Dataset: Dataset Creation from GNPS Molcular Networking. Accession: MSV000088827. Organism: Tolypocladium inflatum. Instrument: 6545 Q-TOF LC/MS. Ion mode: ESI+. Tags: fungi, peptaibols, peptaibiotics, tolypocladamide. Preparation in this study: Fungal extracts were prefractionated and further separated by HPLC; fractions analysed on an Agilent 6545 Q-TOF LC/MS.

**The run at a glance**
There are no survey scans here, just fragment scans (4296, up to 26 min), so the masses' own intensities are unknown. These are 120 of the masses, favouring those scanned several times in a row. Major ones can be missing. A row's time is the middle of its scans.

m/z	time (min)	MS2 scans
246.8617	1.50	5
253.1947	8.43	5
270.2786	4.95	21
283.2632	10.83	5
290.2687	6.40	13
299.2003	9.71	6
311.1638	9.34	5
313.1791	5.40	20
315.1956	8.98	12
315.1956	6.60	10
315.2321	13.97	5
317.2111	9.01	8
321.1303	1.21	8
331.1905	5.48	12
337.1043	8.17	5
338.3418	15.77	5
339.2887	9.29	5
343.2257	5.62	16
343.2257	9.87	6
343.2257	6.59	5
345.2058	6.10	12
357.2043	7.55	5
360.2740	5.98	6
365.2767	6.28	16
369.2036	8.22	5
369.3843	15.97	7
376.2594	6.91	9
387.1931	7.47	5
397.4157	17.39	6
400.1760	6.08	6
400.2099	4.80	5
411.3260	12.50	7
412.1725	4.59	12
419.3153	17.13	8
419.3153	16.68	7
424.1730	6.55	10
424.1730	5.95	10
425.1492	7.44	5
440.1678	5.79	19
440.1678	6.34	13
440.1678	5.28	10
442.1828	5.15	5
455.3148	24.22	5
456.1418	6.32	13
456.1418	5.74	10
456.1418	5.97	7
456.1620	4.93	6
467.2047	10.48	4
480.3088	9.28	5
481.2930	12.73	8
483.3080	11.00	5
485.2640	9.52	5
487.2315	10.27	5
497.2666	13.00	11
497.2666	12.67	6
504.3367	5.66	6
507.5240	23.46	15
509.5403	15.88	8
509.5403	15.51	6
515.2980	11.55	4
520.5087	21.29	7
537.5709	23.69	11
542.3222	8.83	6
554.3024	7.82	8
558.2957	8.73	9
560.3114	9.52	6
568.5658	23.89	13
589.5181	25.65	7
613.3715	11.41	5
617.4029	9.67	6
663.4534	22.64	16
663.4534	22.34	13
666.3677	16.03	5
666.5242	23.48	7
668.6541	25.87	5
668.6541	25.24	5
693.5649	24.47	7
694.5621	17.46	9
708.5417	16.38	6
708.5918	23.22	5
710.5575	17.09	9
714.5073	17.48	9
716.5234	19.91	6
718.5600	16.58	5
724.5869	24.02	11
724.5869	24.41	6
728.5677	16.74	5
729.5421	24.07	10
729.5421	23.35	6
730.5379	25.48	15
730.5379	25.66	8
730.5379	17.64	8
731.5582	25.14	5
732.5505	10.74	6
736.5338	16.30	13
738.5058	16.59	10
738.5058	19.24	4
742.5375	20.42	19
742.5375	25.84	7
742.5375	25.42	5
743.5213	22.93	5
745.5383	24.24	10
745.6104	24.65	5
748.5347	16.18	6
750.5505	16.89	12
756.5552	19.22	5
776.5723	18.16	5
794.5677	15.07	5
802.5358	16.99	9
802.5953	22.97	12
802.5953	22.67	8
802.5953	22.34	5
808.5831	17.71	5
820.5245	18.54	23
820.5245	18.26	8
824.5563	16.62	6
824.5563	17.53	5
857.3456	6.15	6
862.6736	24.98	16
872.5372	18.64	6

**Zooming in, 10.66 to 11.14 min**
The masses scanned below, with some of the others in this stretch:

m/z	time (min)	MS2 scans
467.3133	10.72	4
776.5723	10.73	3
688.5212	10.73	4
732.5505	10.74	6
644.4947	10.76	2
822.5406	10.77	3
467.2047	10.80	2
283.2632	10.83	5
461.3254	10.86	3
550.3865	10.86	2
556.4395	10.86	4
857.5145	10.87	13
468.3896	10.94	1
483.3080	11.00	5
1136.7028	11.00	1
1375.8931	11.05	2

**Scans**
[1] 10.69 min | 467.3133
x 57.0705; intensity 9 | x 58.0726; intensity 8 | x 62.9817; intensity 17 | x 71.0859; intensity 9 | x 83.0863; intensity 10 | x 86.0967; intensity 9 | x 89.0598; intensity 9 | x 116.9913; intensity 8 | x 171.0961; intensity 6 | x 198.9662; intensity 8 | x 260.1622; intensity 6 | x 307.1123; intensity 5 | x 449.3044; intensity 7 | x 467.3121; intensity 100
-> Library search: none. Formula: undetermined. Low-mass fragments fit 89.0598 C4H9O2+, 86.0967 C5H12N+, 71.0859 C5H11+.

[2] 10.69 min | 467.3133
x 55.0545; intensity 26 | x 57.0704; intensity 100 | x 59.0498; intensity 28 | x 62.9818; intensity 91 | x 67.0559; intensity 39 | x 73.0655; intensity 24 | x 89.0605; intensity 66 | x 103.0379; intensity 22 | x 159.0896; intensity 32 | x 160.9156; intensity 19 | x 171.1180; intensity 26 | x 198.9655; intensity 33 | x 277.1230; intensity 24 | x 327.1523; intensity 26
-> Ion formula probably C23H48O7P+. This scan alone may not settle the call.

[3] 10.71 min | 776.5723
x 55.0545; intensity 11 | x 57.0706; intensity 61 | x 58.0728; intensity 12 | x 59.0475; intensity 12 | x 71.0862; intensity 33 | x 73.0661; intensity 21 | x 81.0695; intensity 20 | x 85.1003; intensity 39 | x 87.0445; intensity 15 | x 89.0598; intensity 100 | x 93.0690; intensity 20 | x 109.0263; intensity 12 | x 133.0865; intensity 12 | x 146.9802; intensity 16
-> [M+NH4]+ of C38H78O14; a weak lead is CCCCCCCCCCCCOCCOCCOCCOCCOCCOCCOCCOCCOCCOCCOCCOCCOCCO or something close to it. This scan alone may not settle the call. Estimated probability 0.64.

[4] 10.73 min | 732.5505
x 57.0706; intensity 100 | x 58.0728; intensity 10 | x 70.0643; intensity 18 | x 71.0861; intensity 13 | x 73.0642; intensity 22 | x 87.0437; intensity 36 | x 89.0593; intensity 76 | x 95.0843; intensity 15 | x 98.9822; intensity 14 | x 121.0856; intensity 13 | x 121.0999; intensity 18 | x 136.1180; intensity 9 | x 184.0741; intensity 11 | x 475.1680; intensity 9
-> [M+NH4]+ of C36H74O13; a weak lead is CCCCCCCCCCCCOCCOCCOCCOCCOCCOCCOCCOCCOCCOCCOCCOCCO or something close to it. This scan alone may not settle the call. Estimated probability 0.50.
Candidates for C36H74O13 [M+NH4]+, with the chance of each:
- CCCCCCCCCCCCOCCOCCOCCOCCOCCOCCOCCOCCOCCOCCOCCOCCO, p=32%
- CCCCCCCOCCOCCOCCOCCOCCOCCOCCOCCOCCOCCOCCOCCOCCCCC, p=4%
- CCCCCCCCOCCOCCOCCOCCOCCOCCOCCOCCOCCOCCOCCOCCOCCCC, p=3%
- CCCCCCOCCOCCOCCOCCOCCOCCOCCOCCOCCOCCOCCOCCOCCCCCC, p=3%
- something else, p=58%

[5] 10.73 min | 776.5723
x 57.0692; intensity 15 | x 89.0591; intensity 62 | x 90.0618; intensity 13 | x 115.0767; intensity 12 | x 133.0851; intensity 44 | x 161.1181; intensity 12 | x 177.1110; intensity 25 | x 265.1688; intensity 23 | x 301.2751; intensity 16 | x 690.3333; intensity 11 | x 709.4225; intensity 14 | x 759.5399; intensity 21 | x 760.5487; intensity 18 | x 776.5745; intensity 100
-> Ion formula probably C38H82NO14+.

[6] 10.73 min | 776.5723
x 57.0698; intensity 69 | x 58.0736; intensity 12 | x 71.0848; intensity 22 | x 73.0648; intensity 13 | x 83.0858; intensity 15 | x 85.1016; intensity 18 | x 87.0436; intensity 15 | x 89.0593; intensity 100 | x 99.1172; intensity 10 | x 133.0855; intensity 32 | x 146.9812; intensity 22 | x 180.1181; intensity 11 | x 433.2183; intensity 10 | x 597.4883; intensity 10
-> C38H82NO14+; most likely C38H78O14 as [M+NH4]+. No structure assigned. Estimated probability 0.86. Class: Organooxygen compounds.
Candidates for C38H78O14 [M+NH4]+, with the chance of each:
- CCCCCCCCCCCCOCCOCCOCCOCCOCCOCCOCCOCCOCCOCCOCCOCCOCCO, p=47%
- something else, p=53%

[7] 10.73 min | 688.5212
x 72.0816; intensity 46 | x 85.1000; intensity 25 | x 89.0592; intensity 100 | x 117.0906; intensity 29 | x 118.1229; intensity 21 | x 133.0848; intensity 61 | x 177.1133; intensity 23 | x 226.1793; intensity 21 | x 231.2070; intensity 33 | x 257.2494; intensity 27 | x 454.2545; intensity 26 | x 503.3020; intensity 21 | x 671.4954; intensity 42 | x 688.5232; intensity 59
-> Ion formula C34H74NO12+; adduct and structure open.

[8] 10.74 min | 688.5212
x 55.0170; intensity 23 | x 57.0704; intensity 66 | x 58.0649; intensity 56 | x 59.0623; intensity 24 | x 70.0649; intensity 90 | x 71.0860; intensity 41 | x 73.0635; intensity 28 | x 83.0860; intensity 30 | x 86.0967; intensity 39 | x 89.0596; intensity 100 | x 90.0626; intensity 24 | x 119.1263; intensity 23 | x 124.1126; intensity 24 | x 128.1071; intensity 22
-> Ion formula probably C34H74NO12+. This scan alone may not settle the call. Estimated probability 0.74.

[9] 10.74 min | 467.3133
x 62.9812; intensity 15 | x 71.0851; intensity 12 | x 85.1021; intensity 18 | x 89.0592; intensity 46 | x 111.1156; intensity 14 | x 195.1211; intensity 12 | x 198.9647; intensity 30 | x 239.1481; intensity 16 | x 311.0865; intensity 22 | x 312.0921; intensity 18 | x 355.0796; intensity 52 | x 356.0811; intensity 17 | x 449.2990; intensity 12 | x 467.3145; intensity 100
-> Ion formula probably C23H48O7P+.

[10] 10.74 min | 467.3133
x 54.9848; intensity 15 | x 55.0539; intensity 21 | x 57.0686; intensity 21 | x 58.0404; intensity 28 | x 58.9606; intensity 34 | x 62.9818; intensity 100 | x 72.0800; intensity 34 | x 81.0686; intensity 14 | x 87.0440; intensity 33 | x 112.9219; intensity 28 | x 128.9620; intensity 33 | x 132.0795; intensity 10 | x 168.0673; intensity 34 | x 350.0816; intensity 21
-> Ion formula probably C23H48O7P+. This scan alone may not settle the call. Much of the strong signal is not assigned to this ion.

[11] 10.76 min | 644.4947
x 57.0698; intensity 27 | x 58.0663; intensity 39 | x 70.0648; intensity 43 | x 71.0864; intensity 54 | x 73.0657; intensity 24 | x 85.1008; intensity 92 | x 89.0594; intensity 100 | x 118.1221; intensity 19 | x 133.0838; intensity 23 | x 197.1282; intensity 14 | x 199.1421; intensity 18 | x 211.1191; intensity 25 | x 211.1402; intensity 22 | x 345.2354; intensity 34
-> Assigned product ions: 89.0594 C4H9O2+, 85.1008 C6H13+, 71.0864 C5H11+, 57.0698 C4H9+. Ion formula C32H70NO11+; adduct and structure open. Estimated probability 0.93. Class: Organooxygen compounds.

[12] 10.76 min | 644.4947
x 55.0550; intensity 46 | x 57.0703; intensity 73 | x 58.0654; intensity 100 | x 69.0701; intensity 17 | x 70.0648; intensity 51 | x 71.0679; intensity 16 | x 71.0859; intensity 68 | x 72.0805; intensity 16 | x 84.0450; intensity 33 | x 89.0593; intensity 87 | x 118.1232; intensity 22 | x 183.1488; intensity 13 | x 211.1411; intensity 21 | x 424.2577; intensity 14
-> Ion formula C32H70NO11+; adduct and structure open. This scan alone may not settle the call. Estimated probability 0.96.

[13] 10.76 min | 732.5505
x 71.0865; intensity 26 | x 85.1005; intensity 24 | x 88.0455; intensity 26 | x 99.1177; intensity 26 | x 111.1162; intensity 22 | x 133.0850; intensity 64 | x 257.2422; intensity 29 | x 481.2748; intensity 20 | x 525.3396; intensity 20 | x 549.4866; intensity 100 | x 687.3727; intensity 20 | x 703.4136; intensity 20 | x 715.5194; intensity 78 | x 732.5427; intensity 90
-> [M+NH4]+ of C36H74O13; a weak lead is CCCCCCCCCCCCOCCOCCOCCOCCOCCOCCOCCOCCOCCOCCOCCOCCO or something close to it. This scan alone may not settle the call. Estimated probability 0.51.

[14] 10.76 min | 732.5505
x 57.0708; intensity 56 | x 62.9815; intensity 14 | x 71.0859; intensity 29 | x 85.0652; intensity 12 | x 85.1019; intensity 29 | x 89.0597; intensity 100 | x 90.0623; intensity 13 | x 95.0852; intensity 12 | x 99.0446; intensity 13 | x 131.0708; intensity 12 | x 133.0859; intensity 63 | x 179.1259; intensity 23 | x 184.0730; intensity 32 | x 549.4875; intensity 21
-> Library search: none. Formula: undetermined. Low-mass fragments fit 133.0859 C6H13O3+, 95.0852 C7H11+, 89.0597 C4H9O2+, 85.0652 C5H9O+, 71.0859 C5H11+.

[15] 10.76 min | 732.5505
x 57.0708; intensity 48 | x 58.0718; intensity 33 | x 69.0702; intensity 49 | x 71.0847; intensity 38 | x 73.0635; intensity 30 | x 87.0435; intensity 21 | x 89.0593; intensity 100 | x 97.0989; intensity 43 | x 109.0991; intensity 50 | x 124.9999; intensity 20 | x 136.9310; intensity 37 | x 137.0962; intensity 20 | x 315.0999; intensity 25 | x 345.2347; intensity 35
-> Ion formula probably C36H78NO13+. This scan alone may not settle the call.

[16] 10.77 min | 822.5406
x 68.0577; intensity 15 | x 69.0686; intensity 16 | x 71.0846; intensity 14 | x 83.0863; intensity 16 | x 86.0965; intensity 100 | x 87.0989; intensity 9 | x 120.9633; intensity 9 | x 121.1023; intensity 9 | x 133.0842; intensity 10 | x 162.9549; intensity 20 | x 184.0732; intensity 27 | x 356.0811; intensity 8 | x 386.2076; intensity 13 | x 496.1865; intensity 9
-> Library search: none. Formula: undetermined. Low-mass fragments fit 86.0965 C5H12N+.

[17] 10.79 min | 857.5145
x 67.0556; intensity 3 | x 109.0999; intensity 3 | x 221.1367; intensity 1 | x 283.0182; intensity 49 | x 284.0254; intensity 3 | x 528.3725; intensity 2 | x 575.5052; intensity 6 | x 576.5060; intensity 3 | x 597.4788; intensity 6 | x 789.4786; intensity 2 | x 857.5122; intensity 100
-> C43H79NaO13P+; most likely C43H79O13P as [M+Na]+. No structure assigned. Estimated probability 0.92. Class: Glycerophospholipids. This scan alone may not settle the call.

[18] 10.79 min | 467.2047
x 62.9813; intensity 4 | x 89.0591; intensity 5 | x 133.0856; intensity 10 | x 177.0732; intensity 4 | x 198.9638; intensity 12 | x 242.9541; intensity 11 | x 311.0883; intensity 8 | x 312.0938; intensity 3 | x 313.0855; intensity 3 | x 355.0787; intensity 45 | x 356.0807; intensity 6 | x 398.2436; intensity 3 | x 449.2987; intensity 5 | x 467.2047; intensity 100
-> Ion formula probably C25H32NaO7+. Estimated probability 0.58.

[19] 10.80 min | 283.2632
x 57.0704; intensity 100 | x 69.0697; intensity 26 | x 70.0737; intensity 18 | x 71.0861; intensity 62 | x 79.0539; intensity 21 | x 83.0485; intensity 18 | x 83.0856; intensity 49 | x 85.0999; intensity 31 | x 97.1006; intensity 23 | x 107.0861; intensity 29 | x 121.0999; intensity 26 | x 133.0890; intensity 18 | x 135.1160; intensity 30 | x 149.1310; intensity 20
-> Tentatively the lipid FA 18:1 (C18H34O2, [M+H]+). Estimated probability 0.65.

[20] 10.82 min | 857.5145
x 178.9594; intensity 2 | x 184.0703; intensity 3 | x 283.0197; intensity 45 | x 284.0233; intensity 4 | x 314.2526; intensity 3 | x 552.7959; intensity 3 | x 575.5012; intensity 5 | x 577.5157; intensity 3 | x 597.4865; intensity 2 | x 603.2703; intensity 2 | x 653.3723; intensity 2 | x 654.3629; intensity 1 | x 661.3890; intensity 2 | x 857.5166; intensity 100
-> Fragments: 577.5157 C35H70NaO4+, 575.5012 C35H68NaO4+, 283.0197 C6H13NaO9P+. Probably PI 34:2, C43H79O13P, as [M+Na]+. Estimated probability 0.70.

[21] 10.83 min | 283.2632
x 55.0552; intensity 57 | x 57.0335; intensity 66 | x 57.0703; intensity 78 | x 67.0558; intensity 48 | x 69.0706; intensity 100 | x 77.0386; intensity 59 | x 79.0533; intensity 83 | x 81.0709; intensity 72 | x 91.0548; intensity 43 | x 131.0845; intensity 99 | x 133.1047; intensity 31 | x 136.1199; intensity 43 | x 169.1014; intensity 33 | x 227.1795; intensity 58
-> Assigned product ions: 79.0533 C6H7+, 69.0706 C5H9+, 57.0703 C4H9+, 57.0335 C3H5O+. C18H35O2+; most likely C18H34O2 as [M+H]+. No structure assigned.

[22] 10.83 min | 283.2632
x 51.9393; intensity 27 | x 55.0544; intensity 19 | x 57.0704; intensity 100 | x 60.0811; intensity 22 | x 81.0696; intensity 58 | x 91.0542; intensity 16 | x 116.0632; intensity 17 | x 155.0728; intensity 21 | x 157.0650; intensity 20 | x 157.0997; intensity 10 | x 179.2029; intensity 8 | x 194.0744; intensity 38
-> Ion formula probably C18H35O2+. Estimated probability 0.89.
Candidates for C18H34O2 [M+H]+, with the chance of each:
- 11E-Hexadecenyl acetate, CCCCC=CCCCCCCCCCCOC(C)=O, p=14%
- 7-Hexadecenyl acetate, CCCCCCCCC=CCCCCCCOC(C)=O, p=11%
- 9E-hexadecenyl acetate, CCCCCCC=CCCCCCCCCOC(C)=O, p=10%
- 10Z-Hexadecenyl acetate, CCCCCC=CCCCCCCCCCOC(C)=O, p=6%
- 8E-Hexadecenyl acetate, CCCCCCCC=CCCCCCCCOC(C)=O, p=6%
- something else, p=53%

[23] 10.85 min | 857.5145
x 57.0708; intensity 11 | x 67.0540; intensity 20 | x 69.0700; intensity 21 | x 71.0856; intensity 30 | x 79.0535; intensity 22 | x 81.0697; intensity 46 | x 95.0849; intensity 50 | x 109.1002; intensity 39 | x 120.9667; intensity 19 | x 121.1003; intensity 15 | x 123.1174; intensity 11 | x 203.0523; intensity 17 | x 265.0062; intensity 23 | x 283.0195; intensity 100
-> Peaks explained: 283.0195 C6H13NaO9P+, 95.0849 C7H11+, 81.0697 C6H9+, 71.0856 C5H11+. C43H79NaO13P+; most likely C43H79O13P as [M+Na]+. No structure assigned. Estimated probability 0.75. Class: Glycerophospholipids.

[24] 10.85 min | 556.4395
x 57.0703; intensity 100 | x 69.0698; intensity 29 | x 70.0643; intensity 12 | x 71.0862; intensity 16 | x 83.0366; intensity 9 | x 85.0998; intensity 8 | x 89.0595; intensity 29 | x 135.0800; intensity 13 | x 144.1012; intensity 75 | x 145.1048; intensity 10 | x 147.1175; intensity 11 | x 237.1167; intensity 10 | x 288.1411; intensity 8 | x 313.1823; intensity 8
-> Peaks explained: 144.1012 C7H14NO2+, 135.0800 C9H11O+, 71.0862 C5H11+, 70.0643 C4H8N+, 69.0698 C5H9+, 57.0703 C4H9+. Ion formula probably C32H62NO4S+. Estimated probability 0.63.

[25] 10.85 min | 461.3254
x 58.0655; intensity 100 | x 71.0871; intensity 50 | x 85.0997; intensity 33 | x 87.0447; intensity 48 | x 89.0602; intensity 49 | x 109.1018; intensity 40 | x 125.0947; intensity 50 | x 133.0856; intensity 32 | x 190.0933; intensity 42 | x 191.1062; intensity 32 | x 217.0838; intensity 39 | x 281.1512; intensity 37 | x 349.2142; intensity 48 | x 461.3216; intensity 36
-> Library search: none. Formula: undetermined. Low-mass fragments fit 133.0856 C6H13O3+, 89.0602 C4H9O2+, 58.0655 C3H8N+.

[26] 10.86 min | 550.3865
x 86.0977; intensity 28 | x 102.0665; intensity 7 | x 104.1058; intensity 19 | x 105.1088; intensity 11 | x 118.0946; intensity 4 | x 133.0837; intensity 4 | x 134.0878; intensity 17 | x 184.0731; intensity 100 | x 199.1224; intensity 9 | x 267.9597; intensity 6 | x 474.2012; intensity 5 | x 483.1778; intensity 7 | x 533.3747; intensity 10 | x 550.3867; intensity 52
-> Fragments are those of a lysophosphatidylcholine. Mass fits LPC 20:1, C28H56NO7P, as [M+H]+.

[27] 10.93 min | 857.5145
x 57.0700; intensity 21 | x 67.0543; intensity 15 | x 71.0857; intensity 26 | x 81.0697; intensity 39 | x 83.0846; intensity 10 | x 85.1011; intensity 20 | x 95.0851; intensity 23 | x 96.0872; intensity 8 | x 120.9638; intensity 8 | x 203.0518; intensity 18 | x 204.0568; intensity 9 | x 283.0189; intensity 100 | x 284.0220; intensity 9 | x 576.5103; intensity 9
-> Ion formula probably C43H79NaO13P+. Estimated probability 0.67.

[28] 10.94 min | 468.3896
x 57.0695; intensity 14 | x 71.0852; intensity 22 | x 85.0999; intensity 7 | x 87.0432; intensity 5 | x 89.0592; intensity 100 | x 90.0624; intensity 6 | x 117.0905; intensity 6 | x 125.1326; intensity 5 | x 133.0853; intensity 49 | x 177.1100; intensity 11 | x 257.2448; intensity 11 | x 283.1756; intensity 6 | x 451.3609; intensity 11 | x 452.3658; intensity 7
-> [M+NH4]+ of C24H50O7; a weak lead is Hexaethylene glycol monododecyl ether, CCCCCCCCCCCCOCCOCCOCCOCCOCCOCCO or something close to it. Estimated probability 0.54. Class: Organooxygen compounds.

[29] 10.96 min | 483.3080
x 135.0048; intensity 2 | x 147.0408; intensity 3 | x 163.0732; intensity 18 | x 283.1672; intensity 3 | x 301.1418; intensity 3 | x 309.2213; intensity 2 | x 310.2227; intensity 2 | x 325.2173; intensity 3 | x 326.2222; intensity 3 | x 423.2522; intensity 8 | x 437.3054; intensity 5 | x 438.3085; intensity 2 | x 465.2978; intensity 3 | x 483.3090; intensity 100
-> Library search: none. Formula: undetermined. Precursor loses H2O to 465.2978.

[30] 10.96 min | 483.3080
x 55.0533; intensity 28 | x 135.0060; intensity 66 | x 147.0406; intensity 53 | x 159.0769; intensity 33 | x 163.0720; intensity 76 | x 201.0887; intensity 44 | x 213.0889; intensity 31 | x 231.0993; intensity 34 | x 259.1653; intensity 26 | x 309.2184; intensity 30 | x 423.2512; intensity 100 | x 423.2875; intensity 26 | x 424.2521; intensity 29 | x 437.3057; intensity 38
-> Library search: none. Formula: undetermined. Precursor loses C2H4O2 to 423.2875. Low-mass fragments fit 159.0769 C6H11N2O3+.

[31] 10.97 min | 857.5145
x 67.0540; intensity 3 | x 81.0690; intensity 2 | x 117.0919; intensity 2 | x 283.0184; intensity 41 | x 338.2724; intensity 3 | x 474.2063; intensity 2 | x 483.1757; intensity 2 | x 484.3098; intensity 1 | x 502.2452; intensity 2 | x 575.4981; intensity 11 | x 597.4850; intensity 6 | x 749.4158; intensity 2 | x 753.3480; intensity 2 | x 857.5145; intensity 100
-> C43H79NaO13P+; most likely C43H79O13P as [M+Na]+. No structure assigned. Estimated probability 0.76.

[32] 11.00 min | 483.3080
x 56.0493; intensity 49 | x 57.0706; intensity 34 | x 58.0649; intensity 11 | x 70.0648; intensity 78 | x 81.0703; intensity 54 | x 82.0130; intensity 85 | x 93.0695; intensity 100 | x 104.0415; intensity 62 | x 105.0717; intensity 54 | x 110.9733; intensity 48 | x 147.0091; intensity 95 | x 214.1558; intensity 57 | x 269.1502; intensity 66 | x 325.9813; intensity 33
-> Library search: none. Formula: undetermined. Low-mass fragments fit 93.0695 C7H9+, 81.0703 C6H9+, 70.0648 C4H8N+, 58.0649 C3H8N+, 56.0493 C3H6N+.

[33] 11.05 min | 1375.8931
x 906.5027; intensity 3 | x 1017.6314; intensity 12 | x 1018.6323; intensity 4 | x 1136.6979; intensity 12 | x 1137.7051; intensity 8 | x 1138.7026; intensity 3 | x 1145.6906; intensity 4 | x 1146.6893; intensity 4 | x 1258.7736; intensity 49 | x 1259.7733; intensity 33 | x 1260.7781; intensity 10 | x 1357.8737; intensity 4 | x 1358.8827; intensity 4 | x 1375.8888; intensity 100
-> [M+H]+ of C67H118N14O16; a weak lead is CC=CCC(C)C(O)C(NC(=O)C1CCCN1C(=O)C(C)(C)NC(=O)CCCCCCCCC)C(=O)NC(C)(C)C(=O)NC(CCC(N)=O)C(=O)NC(CCC(N)=O)C(=O)NC(C)(C)C(=O)NC(C)(C)C(=O)NC(CCC(N)=O)C(=O)NC(CC(C)C)C(=O)NC(CO)CC(C)C or something close to it. Estimated probability 0.50.
Candidates for C67H118N14O16 [M+H]+, with the chance of each:
- CC=CCC(C)C(O)C(NC(=O)C1CCCN1C(=O)C(C)(C)NC(=O)CCCCCCCCC)C(=O)NC(C)(C)C(=O)NC(CCC(N)=O)C(=O)NC(CCC(N)=O)C(=O)NC(C)(C)C(=O)NC(C)(C)C(=O)NC(CCC(N)=O)C(=O)NC(CC(C)C)C(=O)NC(CO)CC(C)C, p=18%
- something else, p=82%

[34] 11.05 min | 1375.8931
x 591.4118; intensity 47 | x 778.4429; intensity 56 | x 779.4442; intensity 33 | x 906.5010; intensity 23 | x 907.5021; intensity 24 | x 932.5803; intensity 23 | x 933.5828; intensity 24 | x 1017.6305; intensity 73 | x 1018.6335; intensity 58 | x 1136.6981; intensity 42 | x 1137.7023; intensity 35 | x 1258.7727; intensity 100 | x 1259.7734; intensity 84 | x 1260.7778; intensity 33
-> C67H119N14O16+; most likely C67H118N14O16 as [M+H]+. No structure assigned. Estimated probability 0.75.
Candidates for C67H118N14O16 [M+H]+, with the chance of each:
- CC=CCC(C)C(O)C(NC(=O)C1CCCN1C(=O)C(C)(C)NC(=O)CCCCCCCCC)C(=O)NC(C)(C)C(=O)NC(CCC(N)=O)C(=O)NC(CCC(N)=O)C(=O)NC(C)(C)C(=O)NC(C)(C)C(=O)NC(CCC(N)=O)C(=O)NC(CC(C)C)C(=O)NC(CO)CC(C)C, p=17%
- something else, p=83%

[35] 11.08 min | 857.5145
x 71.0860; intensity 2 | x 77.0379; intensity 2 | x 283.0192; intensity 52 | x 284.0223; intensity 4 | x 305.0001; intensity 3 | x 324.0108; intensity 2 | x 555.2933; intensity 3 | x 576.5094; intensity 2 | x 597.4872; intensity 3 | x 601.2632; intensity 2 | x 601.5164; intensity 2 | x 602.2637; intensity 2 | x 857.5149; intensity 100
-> Fragments: 555.2933 C25H48O11P+, 283.0192 C6H13NaO9P+, 77.0379 C6H5+. C43H79NaO13P+; most likely C43H79O13P as [M+Na]+. No structure assigned. Estimated probability 0.87.

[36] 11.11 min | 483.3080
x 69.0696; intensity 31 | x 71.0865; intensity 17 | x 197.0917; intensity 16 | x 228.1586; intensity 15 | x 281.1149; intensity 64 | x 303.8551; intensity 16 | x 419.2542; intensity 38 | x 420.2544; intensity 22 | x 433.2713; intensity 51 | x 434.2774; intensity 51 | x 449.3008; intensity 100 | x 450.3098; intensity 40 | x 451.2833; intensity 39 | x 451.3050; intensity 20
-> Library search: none. Formula: undetermined. Low-mass fragments fit 69.0696 C5H9+.

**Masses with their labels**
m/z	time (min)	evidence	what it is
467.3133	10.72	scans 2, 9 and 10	tentatively C23H48O7P+
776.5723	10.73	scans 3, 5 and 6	tentatively CCCCCCCCCCCCOCCOCCOCCOCCOCCOCCOCCOCCOCCOCCOCCOCCOCCO or an isomer, C38H78O14 [M+NH4]+, usually a lab contaminant
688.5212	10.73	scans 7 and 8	probably C34H74NO12+
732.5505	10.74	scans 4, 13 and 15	tentatively CCCCCCCCCCCCOCCOCCOCCOCCOCCOCCOCCOCCOCCOCCOCCOCCO or an isomer, C36H74O13 [M+NH4]+, usually a lab contaminant
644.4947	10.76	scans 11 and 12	C32H70NO11+
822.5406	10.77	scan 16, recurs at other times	unassigned (perhaps background, or a peak's tail)
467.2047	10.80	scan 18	tentatively C25H32NaO7+
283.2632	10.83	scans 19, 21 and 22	tentatively FA 18:1, C18H34O2 [M+H]+
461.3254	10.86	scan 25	unassigned
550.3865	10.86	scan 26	LPC 20:1, C28H56NO7P [M+H]+
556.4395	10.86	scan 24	tentatively C32H62NO4S+
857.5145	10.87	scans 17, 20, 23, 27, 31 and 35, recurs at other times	likely PI 34:2, C43H79O13P [M+Na]+ (perhaps background, or a peak's tail)
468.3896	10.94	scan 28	tentatively Hexaethylene glycol monododecyl ether or an isomer, C24H50O7 [M+NH4]+, usually a lab contaminant
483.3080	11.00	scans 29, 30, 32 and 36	unassigned
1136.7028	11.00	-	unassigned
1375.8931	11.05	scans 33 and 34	tentatively CC=CCC(C)C(O)C(NC(=O)C1CCCN1C(=O)C(C)(C)NC(=O)CCCCCCCCC)C(=O)NC(C)(C)C(=O)NC(CCC(N)=O)C(=O)NC(CCC(N)=O)C(=O)NC(C)(C)C(=O)NC(C)(C)C(=O)NC(CCC(N)=O)C(=O)NC(CC(C)C)C(=O)NC(CO)CC(C)C or an isomer, C67H118N14O16 [M+H]+